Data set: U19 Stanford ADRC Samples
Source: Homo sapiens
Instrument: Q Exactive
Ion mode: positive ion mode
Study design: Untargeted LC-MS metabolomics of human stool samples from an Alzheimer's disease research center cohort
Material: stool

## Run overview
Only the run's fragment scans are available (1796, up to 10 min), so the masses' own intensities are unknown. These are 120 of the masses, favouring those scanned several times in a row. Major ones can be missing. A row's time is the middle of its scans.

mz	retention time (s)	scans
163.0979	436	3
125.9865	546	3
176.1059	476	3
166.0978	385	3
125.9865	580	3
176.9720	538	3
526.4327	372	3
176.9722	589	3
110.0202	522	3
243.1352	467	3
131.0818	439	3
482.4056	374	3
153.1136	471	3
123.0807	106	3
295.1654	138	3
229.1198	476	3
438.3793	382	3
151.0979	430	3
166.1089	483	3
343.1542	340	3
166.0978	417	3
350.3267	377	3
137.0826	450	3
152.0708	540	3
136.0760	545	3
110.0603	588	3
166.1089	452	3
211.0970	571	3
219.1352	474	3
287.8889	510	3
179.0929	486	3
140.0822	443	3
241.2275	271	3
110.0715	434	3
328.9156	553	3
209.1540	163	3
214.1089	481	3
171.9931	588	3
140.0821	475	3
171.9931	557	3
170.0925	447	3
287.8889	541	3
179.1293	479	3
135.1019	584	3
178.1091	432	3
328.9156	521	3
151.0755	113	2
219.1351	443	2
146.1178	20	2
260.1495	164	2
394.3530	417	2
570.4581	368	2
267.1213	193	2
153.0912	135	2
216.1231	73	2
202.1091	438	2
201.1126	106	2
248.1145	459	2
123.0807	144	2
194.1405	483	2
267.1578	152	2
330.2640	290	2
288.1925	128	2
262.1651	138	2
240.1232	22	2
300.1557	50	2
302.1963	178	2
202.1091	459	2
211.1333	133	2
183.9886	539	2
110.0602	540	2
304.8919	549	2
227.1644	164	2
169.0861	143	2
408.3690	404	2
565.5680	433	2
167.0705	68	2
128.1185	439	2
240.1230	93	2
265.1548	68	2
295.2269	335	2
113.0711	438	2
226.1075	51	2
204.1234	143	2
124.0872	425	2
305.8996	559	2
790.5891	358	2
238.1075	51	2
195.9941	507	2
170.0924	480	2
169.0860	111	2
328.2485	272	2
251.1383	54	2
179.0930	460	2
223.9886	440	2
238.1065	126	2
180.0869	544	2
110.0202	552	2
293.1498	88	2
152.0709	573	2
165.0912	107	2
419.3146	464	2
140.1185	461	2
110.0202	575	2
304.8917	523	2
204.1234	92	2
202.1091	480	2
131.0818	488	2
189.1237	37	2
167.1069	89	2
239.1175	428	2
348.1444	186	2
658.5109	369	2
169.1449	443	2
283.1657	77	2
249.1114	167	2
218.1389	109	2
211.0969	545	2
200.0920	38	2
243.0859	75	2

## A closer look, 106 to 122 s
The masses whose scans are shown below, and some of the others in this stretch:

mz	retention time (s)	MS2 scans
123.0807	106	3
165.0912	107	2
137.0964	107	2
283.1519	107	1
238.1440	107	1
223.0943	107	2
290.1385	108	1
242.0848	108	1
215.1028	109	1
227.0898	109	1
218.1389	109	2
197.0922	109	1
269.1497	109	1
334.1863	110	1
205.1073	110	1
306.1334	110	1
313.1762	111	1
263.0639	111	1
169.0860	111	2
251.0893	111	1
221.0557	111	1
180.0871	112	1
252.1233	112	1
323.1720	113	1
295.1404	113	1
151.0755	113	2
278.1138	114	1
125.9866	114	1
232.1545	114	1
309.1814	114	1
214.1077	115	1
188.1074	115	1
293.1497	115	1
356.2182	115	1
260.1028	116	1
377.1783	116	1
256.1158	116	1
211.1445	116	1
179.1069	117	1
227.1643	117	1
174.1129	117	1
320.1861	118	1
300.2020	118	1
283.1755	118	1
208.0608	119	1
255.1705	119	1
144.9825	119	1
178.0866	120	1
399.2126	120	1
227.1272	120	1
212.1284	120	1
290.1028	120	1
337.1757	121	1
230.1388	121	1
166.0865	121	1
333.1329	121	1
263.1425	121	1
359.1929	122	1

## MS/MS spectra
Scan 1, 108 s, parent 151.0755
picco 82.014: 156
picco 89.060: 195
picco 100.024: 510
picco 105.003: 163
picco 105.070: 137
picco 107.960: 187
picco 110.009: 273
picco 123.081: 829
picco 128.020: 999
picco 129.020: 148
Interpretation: Composition C9H11O2+; not identified further. Much of the strong signal is not assigned to this ion.

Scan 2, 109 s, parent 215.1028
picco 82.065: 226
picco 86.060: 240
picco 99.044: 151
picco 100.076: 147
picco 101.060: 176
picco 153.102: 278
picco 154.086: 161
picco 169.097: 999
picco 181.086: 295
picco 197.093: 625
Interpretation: C9H15N2O4+; most likely C9H14N2O4 as [M+H]+. No structure assigned.
Peaks:
197.093: C9H13N2O3+ (loss of H2O)
169.097: C8H13N2O2+ (loss of CH2O2)
154.086: C8H12NO2+ (loss of CH3NO2)
153.102: C8H13N2O+ (loss of CH2O3)
101.060: C5H9O2+
100.076: C5H10NO+
99.044: C5H7O2+
86.060: C4H8NO+
82.065: C5H8N+

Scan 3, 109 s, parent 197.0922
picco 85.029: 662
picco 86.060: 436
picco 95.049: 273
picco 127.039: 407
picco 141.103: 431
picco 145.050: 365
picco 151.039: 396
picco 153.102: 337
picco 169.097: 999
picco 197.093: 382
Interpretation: Comes out with scan 2, and together they fit one molecule, C9H14N2O4, as [M+H]+ there and [M+H-H2O]+ here. That would make the ion C9H13N2O3+.
Peaks:
197.093: precursor
169.097: C8H13N2O2+ (loss of CO)
153.102: C8H13N2O+ (loss of CO2)
151.039: C8H7O3+ (loss of CH6N2)
141.103: C7H13N2O+ (loss of C2O2)
127.039: C6H7O3+ (loss of C3H6N2)
95.049: C6H7O+
86.060: C4H8NO+
85.029: C4H5O2+

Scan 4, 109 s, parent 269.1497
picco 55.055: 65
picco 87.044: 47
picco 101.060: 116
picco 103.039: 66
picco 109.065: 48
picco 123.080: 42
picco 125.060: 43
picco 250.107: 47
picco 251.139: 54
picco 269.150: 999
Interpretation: C13H21N2O4+; most likely C13H20N2O4 as [M+H]+. No structure assigned.
Peaks:
269.150: precursor
251.139: C13H19N2O3+ (loss of H2O)
125.060: C7H9O2+
123.080: C8H11O+
109.065: C7H9O+
103.039: C4H7O3+
101.060: C5H9O2+
87.044: C4H7O2+
55.055: C4H7+

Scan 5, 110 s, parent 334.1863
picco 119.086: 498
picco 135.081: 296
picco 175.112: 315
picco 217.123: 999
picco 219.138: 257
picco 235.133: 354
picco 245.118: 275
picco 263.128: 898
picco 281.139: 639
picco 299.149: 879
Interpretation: C15H28NO7+; most likely C15H24O7 as [M+NH4]+. No structure assigned.
Peaks:
299.149: C15H23O6+ (loss of H2O + NH3)
281.139: C15H21O5+ (loss of 2 H2O + NH3)
263.128: C15H19O4+
245.118: C15H17O3+
235.133: C14H19O3+
219.138: C14H19O2+
217.123: C14H17O2+
175.112: C12H15O+
135.081: C9H11O+
119.086: C9H11+

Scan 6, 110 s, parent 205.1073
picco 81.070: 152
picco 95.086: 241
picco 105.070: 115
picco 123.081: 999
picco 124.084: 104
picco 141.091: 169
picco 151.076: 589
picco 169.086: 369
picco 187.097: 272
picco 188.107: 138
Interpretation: C9H17O5+; most likely C9H16O5 as [M+H]+. No structure assigned.
Peaks:
187.097: C9H15O4+ (loss of H2O)
169.086: C9H13O3+ (loss of 2 H2O)
151.076: C9H11O2+ (loss of 3 H2O)
141.091: C8H13O2+ (loss of CH2O2 + H2O)
123.081: C8H11O+
105.070: C8H9+
95.086: C7H11+
81.070: C6H9+

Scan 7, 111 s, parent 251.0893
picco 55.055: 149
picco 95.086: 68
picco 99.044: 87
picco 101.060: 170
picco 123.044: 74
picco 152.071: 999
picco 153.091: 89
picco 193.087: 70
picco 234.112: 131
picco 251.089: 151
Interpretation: Best ion formula, uncertain: C11H16NaO5+. This ion alone may not settle the call. Much of the strong signal is not assigned to this ion.

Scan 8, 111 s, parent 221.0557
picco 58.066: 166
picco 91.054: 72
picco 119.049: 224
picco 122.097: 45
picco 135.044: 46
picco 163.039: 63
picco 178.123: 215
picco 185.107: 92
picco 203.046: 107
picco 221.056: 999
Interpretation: Losses from the precursor: H2O to 203.046. Small ions: 91.054 C7H7+, 58.066 C3H8N+.

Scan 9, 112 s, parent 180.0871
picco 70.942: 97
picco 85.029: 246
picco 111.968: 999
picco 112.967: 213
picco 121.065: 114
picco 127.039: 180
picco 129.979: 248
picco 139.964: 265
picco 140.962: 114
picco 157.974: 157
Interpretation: C6H14NO5+; most likely C6H10O5 as [M+NH4]+. No structure assigned. Much of the strong signal is not assigned to this ion.

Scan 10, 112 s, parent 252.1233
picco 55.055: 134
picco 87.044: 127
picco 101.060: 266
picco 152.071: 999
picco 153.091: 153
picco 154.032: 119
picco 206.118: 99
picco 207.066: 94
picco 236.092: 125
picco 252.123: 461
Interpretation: Elutes with scan 4, and together they fit one molecule, C13H20N2O4, as [M+H]+ there and [M+H-NH3]+ here. The ion is then C13H18NO4+.
Peaks:
252.123: precursor
236.092: C12H14NO4+ (loss of CH4)
207.066: C11H11O4+ (loss of C2H7N)
206.118: C12H16NO2+ (loss of CH2O2)
153.091: C9H13O2+ (loss of C4H5NO2)
152.071: C8H10NO2+
101.060: C5H9O2+
87.044: C4H7O2+
55.055: C4H7+

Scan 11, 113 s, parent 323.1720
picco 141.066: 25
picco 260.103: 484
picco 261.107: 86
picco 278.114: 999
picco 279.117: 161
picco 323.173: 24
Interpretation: Losses from the precursor: C2H7N to 278.114. Tentative formulas, best first: C15H23N4O4+ 0.45.

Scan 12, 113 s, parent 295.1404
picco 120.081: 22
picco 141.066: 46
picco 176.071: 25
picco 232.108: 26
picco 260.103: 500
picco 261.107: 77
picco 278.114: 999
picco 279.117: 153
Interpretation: C13H19N4O4+; most likely C13H15N3O4 as [M+NH4]+. No structure assigned.
Peaks:
278.114: C13H16N3O4+ (loss of NH3)
260.103: C13H14N3O3+ (loss of H2O + NH3)
141.066: C6H9N2O2+

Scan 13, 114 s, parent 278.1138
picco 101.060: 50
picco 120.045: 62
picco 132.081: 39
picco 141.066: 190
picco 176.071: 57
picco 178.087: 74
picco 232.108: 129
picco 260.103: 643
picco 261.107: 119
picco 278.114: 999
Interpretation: Comes out with scan 12, and the two masses fit one molecule, C13H15N3O4, as [M+NH4]+ there and [M+H]+ here. So this ion is probably C13H16N3O4+.
Peaks:
278.114: precursor
260.103: C13H14N3O3+ (loss of H2O)
232.108: C12H14N3O2+ (loss of CH2O2)
178.087: C10H12NO2+
176.071: C10H10NO2+
141.066: C6H9N2O2+
132.081: C9H10N+
120.045: C7H6NO+
101.060: C5H9O2+

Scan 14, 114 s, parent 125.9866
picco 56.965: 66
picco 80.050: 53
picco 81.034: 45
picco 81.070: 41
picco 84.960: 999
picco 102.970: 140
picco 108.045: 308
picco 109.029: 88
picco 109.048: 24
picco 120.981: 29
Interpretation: Likely calcium adduct ion: CaC3H4NO2+.

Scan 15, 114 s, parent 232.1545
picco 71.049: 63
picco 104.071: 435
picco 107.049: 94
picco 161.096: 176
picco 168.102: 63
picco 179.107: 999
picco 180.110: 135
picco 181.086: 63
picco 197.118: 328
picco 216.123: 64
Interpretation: Composition C11H22NO4+; not identified further.
Peaks:
216.123: C10H18NO4+ (loss of CH4)
197.118: C11H17O3+ (loss of H2O + NH3)
179.107: C11H15O2+ (loss of 2 H2O + NH3)
168.102: C9H14NO2+
161.096: C11H13O+
107.049: C7H7O+
71.049: C4H7O+

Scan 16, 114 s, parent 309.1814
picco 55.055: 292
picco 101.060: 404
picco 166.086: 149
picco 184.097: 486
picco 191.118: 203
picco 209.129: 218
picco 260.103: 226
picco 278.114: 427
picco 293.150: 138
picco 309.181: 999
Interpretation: Best ion formula, uncertain: C16H25N2O4+. A better scan would help confirm this.
Peaks:
309.181: precursor
293.150: C15H21N2O4+ (loss of CH4)
209.129: C11H17N2O2+
191.118: C11H15N2O+
184.097: C9H14NO3+
166.086: C9H12NO2+
101.060: C5H9O2+
55.055: C4H7+

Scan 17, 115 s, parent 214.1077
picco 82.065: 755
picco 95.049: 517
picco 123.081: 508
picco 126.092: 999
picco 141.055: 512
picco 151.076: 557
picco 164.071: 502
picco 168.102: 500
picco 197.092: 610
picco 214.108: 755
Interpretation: Composition C10H16NO4+; not identified further.
Peaks:
214.108: precursor
168.102: C9H14NO2+ (loss of CH2O2)
164.071: C9H10NO2+
151.076: C9H11O2+ (loss of CH5NO2)
141.055: C7H9O3+ (loss of C3H7NO)
123.081: C8H11O+ (loss of C2H5NO3)
95.049: C6H7O+

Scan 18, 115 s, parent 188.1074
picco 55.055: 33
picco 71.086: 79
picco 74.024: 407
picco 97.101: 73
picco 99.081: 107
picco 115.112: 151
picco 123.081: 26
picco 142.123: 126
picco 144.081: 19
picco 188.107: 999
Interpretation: Best ion formula, uncertain: C12H14NO+. The call may need more than this one scan.

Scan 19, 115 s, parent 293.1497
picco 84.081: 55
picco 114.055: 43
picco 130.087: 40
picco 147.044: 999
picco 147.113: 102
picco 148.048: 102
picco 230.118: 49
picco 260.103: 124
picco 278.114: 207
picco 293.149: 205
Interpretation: Composition C15H21N2O4+; not identified further. Class: Cinnamic acids and derivatives.
Peaks:
293.149: precursor
230.118: C14H16NO2+ (loss of CH5NO2)
147.113: C6H15N2O2+
147.044: C9H7O2+
130.087: C6H12NO2+
114.055: C5H8NO2+
84.081: C5H10N+

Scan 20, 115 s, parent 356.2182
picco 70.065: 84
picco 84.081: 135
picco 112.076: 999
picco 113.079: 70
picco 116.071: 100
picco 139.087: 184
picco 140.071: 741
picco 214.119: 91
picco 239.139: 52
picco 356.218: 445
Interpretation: C17H30N3O5+; most likely C17H29N3O5 as [M+H]+. No structure assigned.
Peaks:
356.218: precursor
239.139: C12H19N2O3+
214.119: C9H16N3O3+
140.071: C7H10NO2+
139.087: C7H11N2O+
116.071: C5H10NO2+
112.076: C6H10NO+
84.081: C5H10N+
70.065: C4H8N+

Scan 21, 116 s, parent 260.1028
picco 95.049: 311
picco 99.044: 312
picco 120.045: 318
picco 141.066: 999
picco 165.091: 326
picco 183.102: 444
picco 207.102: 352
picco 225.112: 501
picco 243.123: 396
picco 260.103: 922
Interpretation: C13H14N3O3+; most likely C13H13N3O3 as [M+H]+. No structure assigned. A better scan would help confirm this.
Peaks:
260.103: precursor
165.091: C10H13O2+ (loss of C3HN3O)
141.066: C6H9N2O2+
120.045: C7H6NO+
99.044: C5H7O2+
95.049: C6H7O+

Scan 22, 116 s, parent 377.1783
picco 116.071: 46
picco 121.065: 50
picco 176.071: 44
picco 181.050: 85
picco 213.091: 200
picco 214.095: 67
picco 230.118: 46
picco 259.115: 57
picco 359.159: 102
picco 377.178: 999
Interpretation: Small ions: 121.065 C8H9O+, 116.071 C5H10NO2+.

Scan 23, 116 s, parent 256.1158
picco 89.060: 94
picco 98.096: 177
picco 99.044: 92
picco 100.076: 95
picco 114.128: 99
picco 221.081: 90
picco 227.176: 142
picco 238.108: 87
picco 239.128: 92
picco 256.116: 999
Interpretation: [M+Na]+ of C10H19NO5; best candidate, uncertain: Hopantenic acid, CC(C)(CO)C(O)C(=O)NCCCC(=O)O. A better scan would help confirm this.
Peaks:
256.116: precursor
114.128: C7H16N+
100.076: C5H10NO+
99.044: C5H7O2+
98.096: C6H12N+
89.060: C4H9O2+
Ranked candidates for C10H19NO5 [M+Na]+:
Hopantenic acid, CC(C)(CO)C(O)C(=O)NCCCC(=O)O (0.54)
none of these (0.46)

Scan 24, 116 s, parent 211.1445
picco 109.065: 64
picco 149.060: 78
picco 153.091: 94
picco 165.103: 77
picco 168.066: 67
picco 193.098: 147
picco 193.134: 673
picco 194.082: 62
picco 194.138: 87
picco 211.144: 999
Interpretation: Composition C11H19N2O2+; not identified further.
Peaks:
211.144: precursor
193.134: C11H17N2O+ (loss of H2O)
165.103: C9H13N2O+ (loss of C2H6O)
153.091: C9H13O2+ (loss of C2H6N2)
109.065: C7H9O+

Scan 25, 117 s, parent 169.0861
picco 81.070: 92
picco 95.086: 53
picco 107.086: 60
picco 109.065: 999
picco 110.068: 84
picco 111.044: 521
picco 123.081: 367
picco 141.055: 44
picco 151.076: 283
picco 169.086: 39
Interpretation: Elutes with scan 6, and the two masses fit one molecule, C9H16O5, as [M+H]+ there and [M+H-2H2O]+ here. The ion is then C9H13O3+.
Peaks:
169.086: precursor
151.076: C9H11O2+ (loss of H2O)
123.081: C8H11O+ (loss of CH2O2)
111.044: C6H7O2+ (loss of C3H6O)
109.065: C7H9O+ (loss of C2H4O2)
107.086: C8H11+ (loss of CH2O3)
95.086: C7H11+ (loss of C2H2O3)
81.070: C6H9+ (loss of C3H4O3)

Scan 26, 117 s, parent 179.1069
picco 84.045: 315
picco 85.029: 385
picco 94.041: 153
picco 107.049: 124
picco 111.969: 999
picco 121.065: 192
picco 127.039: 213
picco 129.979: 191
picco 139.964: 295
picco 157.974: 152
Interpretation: Small ions: 121.065 C8H9O+, 107.049 C7H7O+, 85.029 C4H5O2+.

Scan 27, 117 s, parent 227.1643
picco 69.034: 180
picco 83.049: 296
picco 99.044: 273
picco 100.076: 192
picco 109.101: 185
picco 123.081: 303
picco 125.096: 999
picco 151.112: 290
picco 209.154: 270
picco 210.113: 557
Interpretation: C13H23O3+; most likely C13H22O3 as [M+H]+. No structure assigned.
Peaks:
209.154: C13H21O2+ (loss of H2O)
151.112: C10H15O+ (loss of C3H8O2)
125.096: C8H13O+
123.081: C8H11O+
109.101: C8H13+
99.044: C5H7O2+
83.049: C5H7O+
69.034: C4H5O+
Ranked candidates for C13H22O3 [M+H]+:
CC1=CC(O)CC(C)(C)C1(O)C=CC(C)O (0.17)
none of these (0.83)

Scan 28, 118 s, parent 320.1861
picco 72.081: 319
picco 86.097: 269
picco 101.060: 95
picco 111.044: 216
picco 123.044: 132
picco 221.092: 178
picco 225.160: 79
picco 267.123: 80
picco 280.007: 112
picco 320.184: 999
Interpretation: Best ion formula, uncertain: C18H26NO4+.
Peaks:
320.184: precursor
123.044: C7H7O2+
111.044: C6H7O2+
101.060: C5H9O2+
86.097: C5H12N+
72.081: C4H10N+
Ranked candidates:
Nordihydroguaiaretic acid, CC(Cc1ccc(O)c(O)c1)C(C)Cc1ccc(O)c(O)c1 as [M+NH4]+ (0.10)
Propanidid, CCCOC(=O)Cc1ccc(OCC(=O)N(CC)CC)c(OC)c1 as [M+H-H2O]+ (0.03)
none of these (0.87)

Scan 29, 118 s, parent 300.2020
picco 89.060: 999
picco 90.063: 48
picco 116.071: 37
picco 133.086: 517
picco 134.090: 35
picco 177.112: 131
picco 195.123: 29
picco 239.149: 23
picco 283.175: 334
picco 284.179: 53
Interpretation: Best structure, with high confidence: Hexaethylene glycol, OCCOCCOCCOCCOCCOCCO (C12H26O7, [M+NH4]+).
Peaks:
283.175: C12H27O7+ (loss of NH3)
133.086: C6H13O3+ from *CCOCCOCCO
89.060: C4H9O2+ from *CCOCCO
Ranked candidates for C12H26O7 [M+NH4]+:
Hexaethylene glycol, OCCOCCOCCOCCOCCOCCO (0.94)
none of these (0.06)

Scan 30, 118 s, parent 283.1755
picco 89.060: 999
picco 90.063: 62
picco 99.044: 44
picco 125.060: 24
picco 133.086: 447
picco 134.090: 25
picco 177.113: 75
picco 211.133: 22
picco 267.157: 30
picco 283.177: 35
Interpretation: Appears at about the same time as scan 29, and together they fit one molecule, C12H26O7, as [M+NH4]+ there and [M+H]+ here. Level 3: C12H26O7 | [M+H]+ | Hexaethylene glycol or isomer | OCCOCCOCCOCCOCCOCCO. Compound class: Organic oxygen compounds / Organooxygen compounds.
Peaks:
283.177: precursor
177.113: C8H17O4+
133.086: C6H13O3+
89.060: C4H9O2+

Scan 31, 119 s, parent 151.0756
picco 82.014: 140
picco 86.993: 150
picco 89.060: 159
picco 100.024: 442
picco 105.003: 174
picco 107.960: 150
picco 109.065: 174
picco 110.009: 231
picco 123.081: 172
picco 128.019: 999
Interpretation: C9H11O2+; most likely C9H10O2 as [M+H]+. No structure assigned. Much of the strong signal is not assigned to this ion.

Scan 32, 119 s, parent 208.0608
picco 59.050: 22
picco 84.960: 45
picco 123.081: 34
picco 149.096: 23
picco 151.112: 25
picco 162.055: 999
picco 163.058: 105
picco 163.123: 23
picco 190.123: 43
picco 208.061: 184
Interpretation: C10H10NO4+; most likely C10H9NO4 as [M+H]+. No structure assigned.
Peaks:
208.061: precursor
162.055: C9H8NO2+ (loss of CH2O2)

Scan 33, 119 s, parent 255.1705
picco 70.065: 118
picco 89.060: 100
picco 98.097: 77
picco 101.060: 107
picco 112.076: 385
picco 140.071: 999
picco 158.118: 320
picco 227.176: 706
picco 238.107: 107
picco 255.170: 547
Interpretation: C13H23N2O3+; most likely C13H22N2O3 as [M+H]+. No structure assigned.
Peaks:
255.170: precursor
227.176: C12H23N2O2+ (loss of CO)
158.118: C8H16NO2+ (loss of C5H7NO)
140.071: C7H10NO2+
112.076: C6H10NO+
101.060: C5H9O2+
98.097: C6H12N+
70.065: C4H8N+

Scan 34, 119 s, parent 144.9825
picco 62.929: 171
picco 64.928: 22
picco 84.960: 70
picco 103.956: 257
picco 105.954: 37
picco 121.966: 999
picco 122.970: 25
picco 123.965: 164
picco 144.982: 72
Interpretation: Likely inorganic or metal-containing ion.

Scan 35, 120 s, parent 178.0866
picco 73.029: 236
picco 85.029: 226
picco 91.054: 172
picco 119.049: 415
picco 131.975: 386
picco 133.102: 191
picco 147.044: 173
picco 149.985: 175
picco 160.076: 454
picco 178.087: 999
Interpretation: Composition C10H12NO2+; not identified further.
Peaks:
178.087: precursor
160.076: C10H10NO+ (loss of H2O)
147.044: C9H7O2+ (loss of CH5N)
119.049: C8H7O+ (loss of C2H5NO)
91.054: C7H7+ (loss of C3H5NO2)
85.029: C4H5O2+ (loss of C6H7N)
73.029: C3H5O2+

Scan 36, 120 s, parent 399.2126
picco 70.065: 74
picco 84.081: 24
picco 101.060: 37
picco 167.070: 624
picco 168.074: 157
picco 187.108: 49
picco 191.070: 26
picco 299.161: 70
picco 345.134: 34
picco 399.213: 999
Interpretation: Tentative formulas, best first: C19H31N2O7+ 0.56. The first would be C19H30N2O7 as [M+H]+. Assuming C19H31N2O7+: assigned ions: 299.161 C14H23N2O5+, 191.070 C11H11O3+, 187.108 C8H15N2O3+, 167.070 C9H11O3+, 101.060 C5H9O2+, 70.065 C4H8N+.

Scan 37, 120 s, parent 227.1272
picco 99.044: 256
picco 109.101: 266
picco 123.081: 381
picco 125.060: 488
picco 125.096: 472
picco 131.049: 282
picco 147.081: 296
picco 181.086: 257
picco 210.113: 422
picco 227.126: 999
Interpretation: Losses from the precursor: C2H6O to 181.086. Small ions: 125.096 C8H13O+, 125.060 C7H9O2+, 123.081 C8H11O+, 109.101 C8H13+, 99.044 C5H7O2+.

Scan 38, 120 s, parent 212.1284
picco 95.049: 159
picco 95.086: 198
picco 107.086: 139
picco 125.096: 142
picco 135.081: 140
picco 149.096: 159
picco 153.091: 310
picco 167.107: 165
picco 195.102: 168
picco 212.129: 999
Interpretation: Composition C11H18NO3+; not identified further.
Peaks:
212.129: precursor
195.102: C11H15O3+ (loss of NH3)
167.107: C10H15O2+ (loss of CH3NO)
153.091: C9H13O2+ (loss of C2H5NO)
149.096: C10H13O+ (loss of CH5NO2)
135.081: C9H11O+ (loss of C2H7NO2)
125.096: C8H13O+ (loss of C3H5NO2)
107.086: C8H11+
95.086: C7H11+
95.049: C6H7O+

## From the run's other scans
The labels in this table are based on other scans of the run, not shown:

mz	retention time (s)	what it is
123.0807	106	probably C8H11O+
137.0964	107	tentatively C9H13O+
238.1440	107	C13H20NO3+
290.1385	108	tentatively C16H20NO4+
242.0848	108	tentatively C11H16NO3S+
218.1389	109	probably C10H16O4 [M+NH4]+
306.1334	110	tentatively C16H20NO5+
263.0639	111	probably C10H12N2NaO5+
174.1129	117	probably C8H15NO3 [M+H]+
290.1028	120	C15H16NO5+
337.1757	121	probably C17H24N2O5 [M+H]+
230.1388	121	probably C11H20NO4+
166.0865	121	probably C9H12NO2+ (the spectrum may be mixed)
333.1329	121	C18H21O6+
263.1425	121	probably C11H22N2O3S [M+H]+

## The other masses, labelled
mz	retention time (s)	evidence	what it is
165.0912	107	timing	probably [M+H-2H2O]+ of the molecule that gives 218.1389 (C10H16O4)
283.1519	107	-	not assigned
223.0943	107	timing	probably [M+Na]+ of the molecule that gives 218.1389 (C10H16O4)
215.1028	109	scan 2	probably C9H14N2O4 [M+H]+
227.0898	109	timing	probably [M+Na]+ of the molecule that gives 205.1073 (C9H16O5)
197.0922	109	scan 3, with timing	probably [M+H-H2O]+ of the molecule that gives 215.1028 (C9H14N2O4)
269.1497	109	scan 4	probably C13H20N2O4 [M+H]+
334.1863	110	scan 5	probably C15H24O7 [M+NH4]+
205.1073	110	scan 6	probably C9H16O5 [M+H]+
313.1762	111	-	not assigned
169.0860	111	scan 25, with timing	probably [M+H-2H2O]+ of the molecule that gives 205.1073 (C9H16O5)
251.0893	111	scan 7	tentatively C11H16NaO5+ (the spectrum may be mixed)
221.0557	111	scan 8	not assigned
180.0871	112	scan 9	probably C6H10O5 [M+NH4]+ (the spectrum may be mixed)
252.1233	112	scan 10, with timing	probably [M+H-NH3]+ of the molecule that gives 269.1497 (C13H20N2O4)
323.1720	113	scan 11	not assigned
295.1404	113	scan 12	probably C13H15N3O4 [M+NH4]+
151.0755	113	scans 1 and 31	probably C9H10O2 [M+H]+ (the spectrum may be mixed)
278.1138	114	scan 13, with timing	probably [M+H]+ of the molecule that gives 295.1404 (C13H15N3O4)
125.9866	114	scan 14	probably a calcium adduct ion
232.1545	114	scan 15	C11H22NO4+
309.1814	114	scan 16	tentatively C16H25N2O4+
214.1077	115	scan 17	C10H16NO4+
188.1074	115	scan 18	tentatively C12H14NO+
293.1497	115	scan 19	C15H21N2O4+
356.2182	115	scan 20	probably C17H29N3O5 [M+H]+
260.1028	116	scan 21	probably C13H13N3O3 [M+H]+
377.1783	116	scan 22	not assigned
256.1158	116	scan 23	tentatively Hopantenic acid, C10H19NO5 [M+Na]+
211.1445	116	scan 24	C11H19N2O2+
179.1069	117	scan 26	not assigned
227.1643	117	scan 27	probably C13H22O3 [M+H]+
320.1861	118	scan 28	tentatively C18H26NO4+
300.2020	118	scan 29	Hexaethylene glycol, C12H26O7 [M+NH4]+, usually a lab contaminant
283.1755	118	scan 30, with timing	probably [M+H]+ of the molecule that gives 300.2020 (Hexaethylene glycol), usually a lab contaminant
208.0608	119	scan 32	probably C10H9NO4 [M+H]+
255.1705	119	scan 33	probably C13H22N2O3 [M+H]+
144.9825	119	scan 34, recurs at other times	probably an inorganic or metal-containing ion (perhaps background, or a peak's tail)
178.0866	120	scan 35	C10H12NO2+
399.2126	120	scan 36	not assigned
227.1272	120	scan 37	not assigned
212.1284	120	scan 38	C11H18NO3+
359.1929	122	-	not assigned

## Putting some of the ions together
- At 109 s, 2 masses probably come from one molecule, C9H14N2O4: 215.1028 [M+H]+ and 197.0922 [M+H-H2O]+.
- At 109 s, 3 masses probably come from one molecule, C10H16O4: 218.1389 [M+NH4]+, 223.0943 [M+Na]+ and 165.0912 [M+H-2H2O]+.
- At 109 s, 2 masses probably come from one molecule, C13H20N2O4: 269.1497 [M+H]+ and 252.1233 [M+H-NH3]+.
- At 110 s, 3 masses probably come from one molecule, C9H16O5: 205.1073 [M+H]+, 227.0898 [M+Na]+ and 169.0860 [M+H-2H2O]+.
- At 113 s, 2 masses probably come from one molecule, C13H15N3O4: 295.1404 [M+NH4]+ and 278.1138 [M+H]+.
- At 118 s, 2 masses probably come from one molecule, Hexaethylene glycol (C12H26O7), usually a lab contaminant: 300.2020 [M+NH4]+ and 283.1755 [M+H]+.